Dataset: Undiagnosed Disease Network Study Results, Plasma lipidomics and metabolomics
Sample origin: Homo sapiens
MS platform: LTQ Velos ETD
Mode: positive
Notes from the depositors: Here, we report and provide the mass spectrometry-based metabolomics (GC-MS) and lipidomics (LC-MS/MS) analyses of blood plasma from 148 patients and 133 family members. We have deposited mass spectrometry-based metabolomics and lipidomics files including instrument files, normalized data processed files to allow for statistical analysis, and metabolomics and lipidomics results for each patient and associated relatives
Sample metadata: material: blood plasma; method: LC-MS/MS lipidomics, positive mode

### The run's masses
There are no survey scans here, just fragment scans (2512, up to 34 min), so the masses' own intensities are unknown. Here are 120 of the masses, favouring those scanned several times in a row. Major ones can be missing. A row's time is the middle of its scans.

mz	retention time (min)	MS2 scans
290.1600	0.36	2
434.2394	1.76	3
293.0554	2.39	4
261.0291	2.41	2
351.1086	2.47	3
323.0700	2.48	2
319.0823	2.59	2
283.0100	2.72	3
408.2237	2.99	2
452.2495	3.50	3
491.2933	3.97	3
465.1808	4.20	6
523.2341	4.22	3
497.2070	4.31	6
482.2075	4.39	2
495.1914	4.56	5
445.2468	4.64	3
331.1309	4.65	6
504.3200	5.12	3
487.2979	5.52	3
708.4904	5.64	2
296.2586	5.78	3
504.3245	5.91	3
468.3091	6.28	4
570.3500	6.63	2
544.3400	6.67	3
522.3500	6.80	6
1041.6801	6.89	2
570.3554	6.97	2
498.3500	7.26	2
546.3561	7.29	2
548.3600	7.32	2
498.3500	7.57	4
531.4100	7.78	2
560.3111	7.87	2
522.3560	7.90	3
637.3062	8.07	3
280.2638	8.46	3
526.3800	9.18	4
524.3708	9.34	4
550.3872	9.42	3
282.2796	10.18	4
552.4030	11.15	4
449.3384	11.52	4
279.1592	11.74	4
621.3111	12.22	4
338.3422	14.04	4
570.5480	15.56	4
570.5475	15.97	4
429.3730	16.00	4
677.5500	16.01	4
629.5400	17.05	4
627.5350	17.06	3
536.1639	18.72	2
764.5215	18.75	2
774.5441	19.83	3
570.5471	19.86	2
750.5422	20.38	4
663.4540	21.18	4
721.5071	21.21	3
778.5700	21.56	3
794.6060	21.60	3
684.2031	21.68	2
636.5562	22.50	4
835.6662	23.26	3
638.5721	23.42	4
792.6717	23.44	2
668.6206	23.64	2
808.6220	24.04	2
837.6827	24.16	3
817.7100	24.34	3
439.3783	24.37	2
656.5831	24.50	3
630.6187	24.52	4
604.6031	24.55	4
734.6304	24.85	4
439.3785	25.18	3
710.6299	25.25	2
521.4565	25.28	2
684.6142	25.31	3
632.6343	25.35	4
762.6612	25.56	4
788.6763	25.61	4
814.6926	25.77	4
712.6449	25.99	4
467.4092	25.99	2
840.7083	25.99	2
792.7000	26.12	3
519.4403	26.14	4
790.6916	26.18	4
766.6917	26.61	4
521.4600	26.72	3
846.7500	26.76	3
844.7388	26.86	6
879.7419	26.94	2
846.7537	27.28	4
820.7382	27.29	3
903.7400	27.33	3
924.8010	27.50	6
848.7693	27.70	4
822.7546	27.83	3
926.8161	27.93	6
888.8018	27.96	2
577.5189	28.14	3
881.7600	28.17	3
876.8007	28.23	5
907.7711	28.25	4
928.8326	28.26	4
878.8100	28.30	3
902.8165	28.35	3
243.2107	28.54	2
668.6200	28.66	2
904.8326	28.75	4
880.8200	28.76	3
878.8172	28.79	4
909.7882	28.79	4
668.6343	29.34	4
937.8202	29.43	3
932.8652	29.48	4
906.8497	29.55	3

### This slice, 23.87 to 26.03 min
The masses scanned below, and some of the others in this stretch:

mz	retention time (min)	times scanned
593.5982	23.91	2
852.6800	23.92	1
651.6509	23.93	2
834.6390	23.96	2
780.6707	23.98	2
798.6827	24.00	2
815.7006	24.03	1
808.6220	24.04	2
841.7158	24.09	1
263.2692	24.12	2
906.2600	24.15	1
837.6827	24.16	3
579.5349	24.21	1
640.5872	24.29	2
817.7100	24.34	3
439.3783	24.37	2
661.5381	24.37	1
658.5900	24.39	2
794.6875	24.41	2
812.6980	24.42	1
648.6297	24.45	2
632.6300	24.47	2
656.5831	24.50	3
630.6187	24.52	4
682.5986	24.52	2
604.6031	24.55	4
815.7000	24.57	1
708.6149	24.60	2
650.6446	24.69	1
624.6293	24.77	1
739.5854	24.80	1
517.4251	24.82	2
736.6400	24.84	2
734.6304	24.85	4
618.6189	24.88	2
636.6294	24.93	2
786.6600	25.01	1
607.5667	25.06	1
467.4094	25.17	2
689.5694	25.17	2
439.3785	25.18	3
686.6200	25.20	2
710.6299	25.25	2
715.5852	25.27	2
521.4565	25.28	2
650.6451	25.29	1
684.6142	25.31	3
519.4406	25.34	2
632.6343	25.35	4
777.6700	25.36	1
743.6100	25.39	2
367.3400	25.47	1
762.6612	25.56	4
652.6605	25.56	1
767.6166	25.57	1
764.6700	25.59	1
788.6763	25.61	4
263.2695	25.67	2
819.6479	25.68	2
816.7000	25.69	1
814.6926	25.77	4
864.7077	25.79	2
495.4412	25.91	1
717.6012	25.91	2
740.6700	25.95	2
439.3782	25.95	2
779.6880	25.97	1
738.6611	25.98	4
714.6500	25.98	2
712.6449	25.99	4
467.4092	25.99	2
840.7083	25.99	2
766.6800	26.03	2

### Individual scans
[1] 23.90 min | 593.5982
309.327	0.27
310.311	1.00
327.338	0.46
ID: Likely CCCCCCCCCCCCCCCCCC(=O)NCCNC(=O)CCCCCCCCCCCCCCCCC or a close isomer (C38H76N2O2, [M+H]+). Confidence 0.75. Likely class: Fatty Acyls.

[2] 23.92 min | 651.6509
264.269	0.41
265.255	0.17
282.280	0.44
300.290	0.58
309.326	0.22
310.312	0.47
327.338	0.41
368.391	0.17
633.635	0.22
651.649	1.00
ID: Reads as inorganic or metal-containing ion. A better scan would help confirm this. Confidence 0.78.

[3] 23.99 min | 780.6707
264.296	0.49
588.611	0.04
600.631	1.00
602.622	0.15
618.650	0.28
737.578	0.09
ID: Ion formula C47H90NO7+; adduct and structure open. A better scan would help confirm this.

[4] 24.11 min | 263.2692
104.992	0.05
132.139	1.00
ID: Tentative composition C14H35N2O2+. Confidence 0.74.

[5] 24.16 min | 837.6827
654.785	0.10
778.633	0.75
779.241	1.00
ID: Ion formula C47H95N2NaO6P+; adduct and structure open. A better scan would help confirm this. Much of the strong signal is not assigned to this ion.

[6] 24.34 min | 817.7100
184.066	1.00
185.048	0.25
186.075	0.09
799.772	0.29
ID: Tentative composition C47H96N2O6P+. What was isolated is the M+2 isotope of that ion. Confidence 0.69.

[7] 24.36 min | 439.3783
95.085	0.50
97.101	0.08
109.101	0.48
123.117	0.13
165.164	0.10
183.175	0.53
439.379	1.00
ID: Tentative composition C27H51O4+. Confidence 0.80. Likely class: Glycerolipids.

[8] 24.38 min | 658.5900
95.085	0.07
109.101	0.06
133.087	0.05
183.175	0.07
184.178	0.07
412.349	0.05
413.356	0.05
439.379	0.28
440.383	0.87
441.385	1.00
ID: Low-mass fragments fit 109.101 C8H13+, 95.085 C7H11+.

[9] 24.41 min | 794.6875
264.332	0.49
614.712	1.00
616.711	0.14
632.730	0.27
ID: Ion formula C48H92NO7+; adduct and structure open. A better scan would help confirm this. Much of the strong signal is not assigned to this ion.

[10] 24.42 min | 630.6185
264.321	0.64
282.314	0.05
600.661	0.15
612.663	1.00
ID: Ion formula C42H80NO2+; adduct and structure open. A better scan would help confirm this. Much of the strong signal is not assigned to this ion.

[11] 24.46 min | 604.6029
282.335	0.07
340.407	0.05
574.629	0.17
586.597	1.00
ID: Tentative composition C40H78NO2+.

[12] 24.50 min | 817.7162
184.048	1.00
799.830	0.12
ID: Ion formula C47H98N2O6P+; adduct and structure open. A better scan would help confirm this.

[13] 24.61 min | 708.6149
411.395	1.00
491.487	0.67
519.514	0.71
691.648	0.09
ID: Ion formula C43H82NO6+; adduct and structure open. A better scan would help confirm this.

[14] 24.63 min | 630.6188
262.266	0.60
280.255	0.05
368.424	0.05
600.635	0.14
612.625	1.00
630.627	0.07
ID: Tentative composition C42H80NO2+. A better scan would help confirm this. Much of the strong signal is not assigned to this ion.

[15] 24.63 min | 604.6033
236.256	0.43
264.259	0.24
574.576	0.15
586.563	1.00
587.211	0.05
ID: Ion formula C40H78NO2+; adduct and structure open. A better scan would help confirm this.

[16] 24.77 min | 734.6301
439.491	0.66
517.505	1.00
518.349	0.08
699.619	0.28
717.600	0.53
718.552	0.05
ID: Tentative composition C45H84NO6+. A better scan would help confirm this.

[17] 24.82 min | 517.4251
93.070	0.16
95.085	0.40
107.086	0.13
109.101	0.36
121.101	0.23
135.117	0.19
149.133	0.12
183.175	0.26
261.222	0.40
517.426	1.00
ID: Ion formula C33H57O4+; adduct and structure open. Confidence 1.00. Likely class: Glycerolipids.

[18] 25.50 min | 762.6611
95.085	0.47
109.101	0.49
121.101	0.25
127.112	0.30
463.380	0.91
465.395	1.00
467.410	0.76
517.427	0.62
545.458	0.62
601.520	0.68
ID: [M+NH4]+ of TG 44:3, C47H84O6 (rule-based lipid annotation).

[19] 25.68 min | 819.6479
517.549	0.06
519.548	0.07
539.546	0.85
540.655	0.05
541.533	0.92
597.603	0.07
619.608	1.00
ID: Ion formula C51H88NaO6+; adduct and structure open. A better scan would help confirm this.

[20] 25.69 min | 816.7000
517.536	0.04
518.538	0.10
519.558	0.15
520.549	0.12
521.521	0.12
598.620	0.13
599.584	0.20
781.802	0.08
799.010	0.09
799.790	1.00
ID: Tentative composition C51H92NO6+. What was isolated is the M+2 isotope of that ion.

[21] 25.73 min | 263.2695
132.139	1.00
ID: Tentative composition C14H35N2O2+. Confidence 0.74.

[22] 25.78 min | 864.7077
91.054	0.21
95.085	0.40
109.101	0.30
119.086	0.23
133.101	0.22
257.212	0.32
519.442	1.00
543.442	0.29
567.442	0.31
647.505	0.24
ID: [M+NH4]+ of TG 52:8, C55H90O6 (rule-based lipid annotation).

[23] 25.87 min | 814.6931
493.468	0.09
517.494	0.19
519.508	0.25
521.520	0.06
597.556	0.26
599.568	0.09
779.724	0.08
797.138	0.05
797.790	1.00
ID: Ion formula C51H92NO6+; adduct and structure open. A better scan would help confirm this. Much of the strong signal is not assigned to this ion.

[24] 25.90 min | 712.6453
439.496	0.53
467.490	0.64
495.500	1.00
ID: Tentative composition C43H86NO6+. A better scan would help confirm this.

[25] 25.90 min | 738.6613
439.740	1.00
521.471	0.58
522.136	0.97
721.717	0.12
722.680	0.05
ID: Ion formula C45H88NO6+; adduct and structure open. A better scan would help confirm this. Much of the strong signal is not assigned to this ion.

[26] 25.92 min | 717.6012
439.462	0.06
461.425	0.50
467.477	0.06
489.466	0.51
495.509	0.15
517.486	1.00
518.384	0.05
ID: Likely formula C43H82O6 ([M+Na]+, ion C43H82NaO6+). Confidence 0.92. Likely class: Glycerolipids. A better scan would help confirm this.

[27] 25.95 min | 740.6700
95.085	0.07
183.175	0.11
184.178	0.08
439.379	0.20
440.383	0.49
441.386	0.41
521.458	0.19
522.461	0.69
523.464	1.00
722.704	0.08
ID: Tentative composition C45H88NO6+. What was isolated is the M+2 isotope of that ion.

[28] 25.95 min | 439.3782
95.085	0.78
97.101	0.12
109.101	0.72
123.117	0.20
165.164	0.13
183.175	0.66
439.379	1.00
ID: Tentative composition C27H51O4+. Confidence 0.80. Likely class: Glycerolipids.

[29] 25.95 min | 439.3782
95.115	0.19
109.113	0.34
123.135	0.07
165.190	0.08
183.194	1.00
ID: Tentative composition C27H51O4+. A better scan would help confirm this.

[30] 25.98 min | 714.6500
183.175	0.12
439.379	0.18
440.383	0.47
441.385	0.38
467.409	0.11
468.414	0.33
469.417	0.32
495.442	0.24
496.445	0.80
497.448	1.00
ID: Tentative composition C43H86NO6+. What was isolated is the M+2 isotope of that ion.

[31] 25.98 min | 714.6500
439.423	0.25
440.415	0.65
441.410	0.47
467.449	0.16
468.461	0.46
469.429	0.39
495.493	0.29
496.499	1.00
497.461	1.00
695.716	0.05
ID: Tentative formulas, best first: C45H84N3O3+ 0.36.

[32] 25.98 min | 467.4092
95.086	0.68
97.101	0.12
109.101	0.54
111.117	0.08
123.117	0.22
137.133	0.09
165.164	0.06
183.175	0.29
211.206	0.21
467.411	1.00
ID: Tentative composition C29H55O4+. Confidence 0.66. Likely class: Glycerolipids.

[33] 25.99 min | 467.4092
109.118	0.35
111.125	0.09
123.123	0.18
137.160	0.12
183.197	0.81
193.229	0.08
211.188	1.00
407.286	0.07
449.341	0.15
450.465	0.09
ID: Tentative composition C29H55O4+. A better scan would help confirm this.

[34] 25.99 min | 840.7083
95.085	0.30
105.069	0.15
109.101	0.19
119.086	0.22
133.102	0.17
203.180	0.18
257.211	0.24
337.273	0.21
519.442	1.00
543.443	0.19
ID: Likely formula C53H90O6 ([M+NH4]+, ion C53H94NO6+). Confidence 0.94. Likely class: Glycerolipids.

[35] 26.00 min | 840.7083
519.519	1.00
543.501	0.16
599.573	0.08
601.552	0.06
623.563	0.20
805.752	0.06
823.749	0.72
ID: Tentative composition C53H94NO6+.

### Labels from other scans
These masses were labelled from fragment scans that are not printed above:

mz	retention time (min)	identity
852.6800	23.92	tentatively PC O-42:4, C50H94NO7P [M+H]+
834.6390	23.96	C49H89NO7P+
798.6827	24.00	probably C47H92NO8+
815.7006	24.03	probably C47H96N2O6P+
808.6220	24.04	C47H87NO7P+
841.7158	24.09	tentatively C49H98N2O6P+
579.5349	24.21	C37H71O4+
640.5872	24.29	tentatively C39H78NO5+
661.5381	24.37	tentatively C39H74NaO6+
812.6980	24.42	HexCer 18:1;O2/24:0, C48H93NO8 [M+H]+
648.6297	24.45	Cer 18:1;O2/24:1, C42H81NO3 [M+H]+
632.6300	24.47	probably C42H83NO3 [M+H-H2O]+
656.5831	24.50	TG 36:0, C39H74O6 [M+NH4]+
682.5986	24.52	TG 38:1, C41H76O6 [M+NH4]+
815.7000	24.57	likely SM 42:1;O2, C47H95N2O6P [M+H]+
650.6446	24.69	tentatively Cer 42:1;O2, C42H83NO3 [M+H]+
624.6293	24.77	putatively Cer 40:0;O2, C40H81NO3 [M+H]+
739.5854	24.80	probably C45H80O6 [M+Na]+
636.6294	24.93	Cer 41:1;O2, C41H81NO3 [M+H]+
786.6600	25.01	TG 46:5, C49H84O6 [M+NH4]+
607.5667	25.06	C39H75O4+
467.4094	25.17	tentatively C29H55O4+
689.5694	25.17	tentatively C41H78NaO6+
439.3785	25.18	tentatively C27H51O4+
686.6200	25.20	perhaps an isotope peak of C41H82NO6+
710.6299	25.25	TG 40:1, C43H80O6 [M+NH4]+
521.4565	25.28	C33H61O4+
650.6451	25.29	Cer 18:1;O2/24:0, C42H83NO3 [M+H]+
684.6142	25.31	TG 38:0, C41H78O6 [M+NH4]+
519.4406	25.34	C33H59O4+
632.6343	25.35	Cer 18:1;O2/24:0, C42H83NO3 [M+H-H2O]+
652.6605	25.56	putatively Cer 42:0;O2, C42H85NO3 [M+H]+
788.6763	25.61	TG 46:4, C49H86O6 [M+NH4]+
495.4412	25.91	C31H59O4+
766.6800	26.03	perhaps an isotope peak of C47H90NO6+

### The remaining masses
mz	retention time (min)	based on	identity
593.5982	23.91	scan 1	likely CCCCCCCCCCCCCCCCCC(=O)NCCNC(=O)CCCCCCCCCCCCCCCCC or an isomer, C38H76N2O2 [M+H]+, usually a lab contaminant
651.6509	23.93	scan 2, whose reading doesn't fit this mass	not assigned
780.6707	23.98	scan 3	probably C47H90NO7+
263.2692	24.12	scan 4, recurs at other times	tentatively C14H35N2O2+ (perhaps background, or a peak's tail)
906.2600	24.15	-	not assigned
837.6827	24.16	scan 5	probably C47H95N2NaO6P+ (the spectrum may be mixed)
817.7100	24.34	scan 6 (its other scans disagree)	perhaps an isotope peak of C47H96N2O6P+
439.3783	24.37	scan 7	tentatively C27H51O4+
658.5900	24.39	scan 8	not assigned
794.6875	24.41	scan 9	probably C48H92NO7+ (the spectrum may be mixed)
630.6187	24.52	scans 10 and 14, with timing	probably [M+H-H2O]+ of the molecule that gives 648.6297 (Cer 18:1;O2/24:1)
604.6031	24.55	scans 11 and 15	tentatively C40H78NO2+
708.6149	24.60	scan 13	probably C43H82NO6+
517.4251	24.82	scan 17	C33H57O4+
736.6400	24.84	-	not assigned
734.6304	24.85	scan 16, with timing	probably [M+NH4]+ of the molecule that gives 739.5854 (C45H80O6)
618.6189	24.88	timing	probably [M+H-H2O]+ of the molecule that gives 636.6294 (Cer 41:1;O2)
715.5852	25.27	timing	probably [M+Na]+ of the molecule that gives 710.6299 (TG 40:1)
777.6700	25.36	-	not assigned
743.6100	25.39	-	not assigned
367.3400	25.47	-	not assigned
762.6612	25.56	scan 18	TG 44:3, C47H84O6 [M+NH4]+
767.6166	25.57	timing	probably [M+Na]+ of the molecule that gives 762.6612 (TG 44:3)
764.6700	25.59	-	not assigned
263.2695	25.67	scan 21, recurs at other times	tentatively C14H35N2O2+ (perhaps background, or a peak's tail)
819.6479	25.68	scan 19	probably C51H88NaO6+
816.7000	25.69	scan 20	perhaps an isotope peak of C51H92NO6+
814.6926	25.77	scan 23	probably C51H92NO6+ (the spectrum may be mixed)
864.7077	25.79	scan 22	TG 52:8, C55H90O6 [M+NH4]+
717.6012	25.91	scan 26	probably C43H82O6 [M+Na]+
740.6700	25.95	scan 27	perhaps an isotope peak of C45H88NO6+
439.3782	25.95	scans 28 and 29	tentatively C27H51O4+
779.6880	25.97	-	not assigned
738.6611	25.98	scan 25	probably C45H88NO6+ (the spectrum may be mixed)
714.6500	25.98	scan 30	perhaps an isotope peak of C43H86NO6+
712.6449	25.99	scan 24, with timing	probably [M+NH4]+ of the molecule that gives 717.6012 (C43H82O6)
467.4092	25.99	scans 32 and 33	tentatively C29H55O4+
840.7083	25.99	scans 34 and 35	probably C53H90O6 [M+NH4]+

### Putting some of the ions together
- At 24.45 min, 2 masses probably come from one molecule, Cer 18:1;O2/24:1 (C42H81NO3): 648.6297 [M+H]+ and 630.6187 [M+H-H2O]+.
- At 24.80 min, 2 masses probably come from one molecule, C45H80O6: 739.5854 [M+Na]+ and 734.6304 [M+NH4]+.
- At 24.93 min, 2 masses probably come from one molecule, Cer 41:1;O2 (C41H81NO3): 636.6294 [M+H]+ and 618.6189 [M+H-H2O]+.
- At 25.25 min, 2 masses probably come from one molecule, TG 40:1 (C43H80O6): 710.6299 [M+NH4]+ and 715.5852 [M+Na]+.
- At 25.56 min, 2 masses probably come from one molecule, TG 44:3 (C47H84O6): 762.6612 [M+NH4]+ and 767.6166 [M+Na]+.
- At 25.91 min, 2 masses probably come from one molecule, C43H82O6: 717.6012 [M+Na]+ and 712.6449 [M+NH4]+.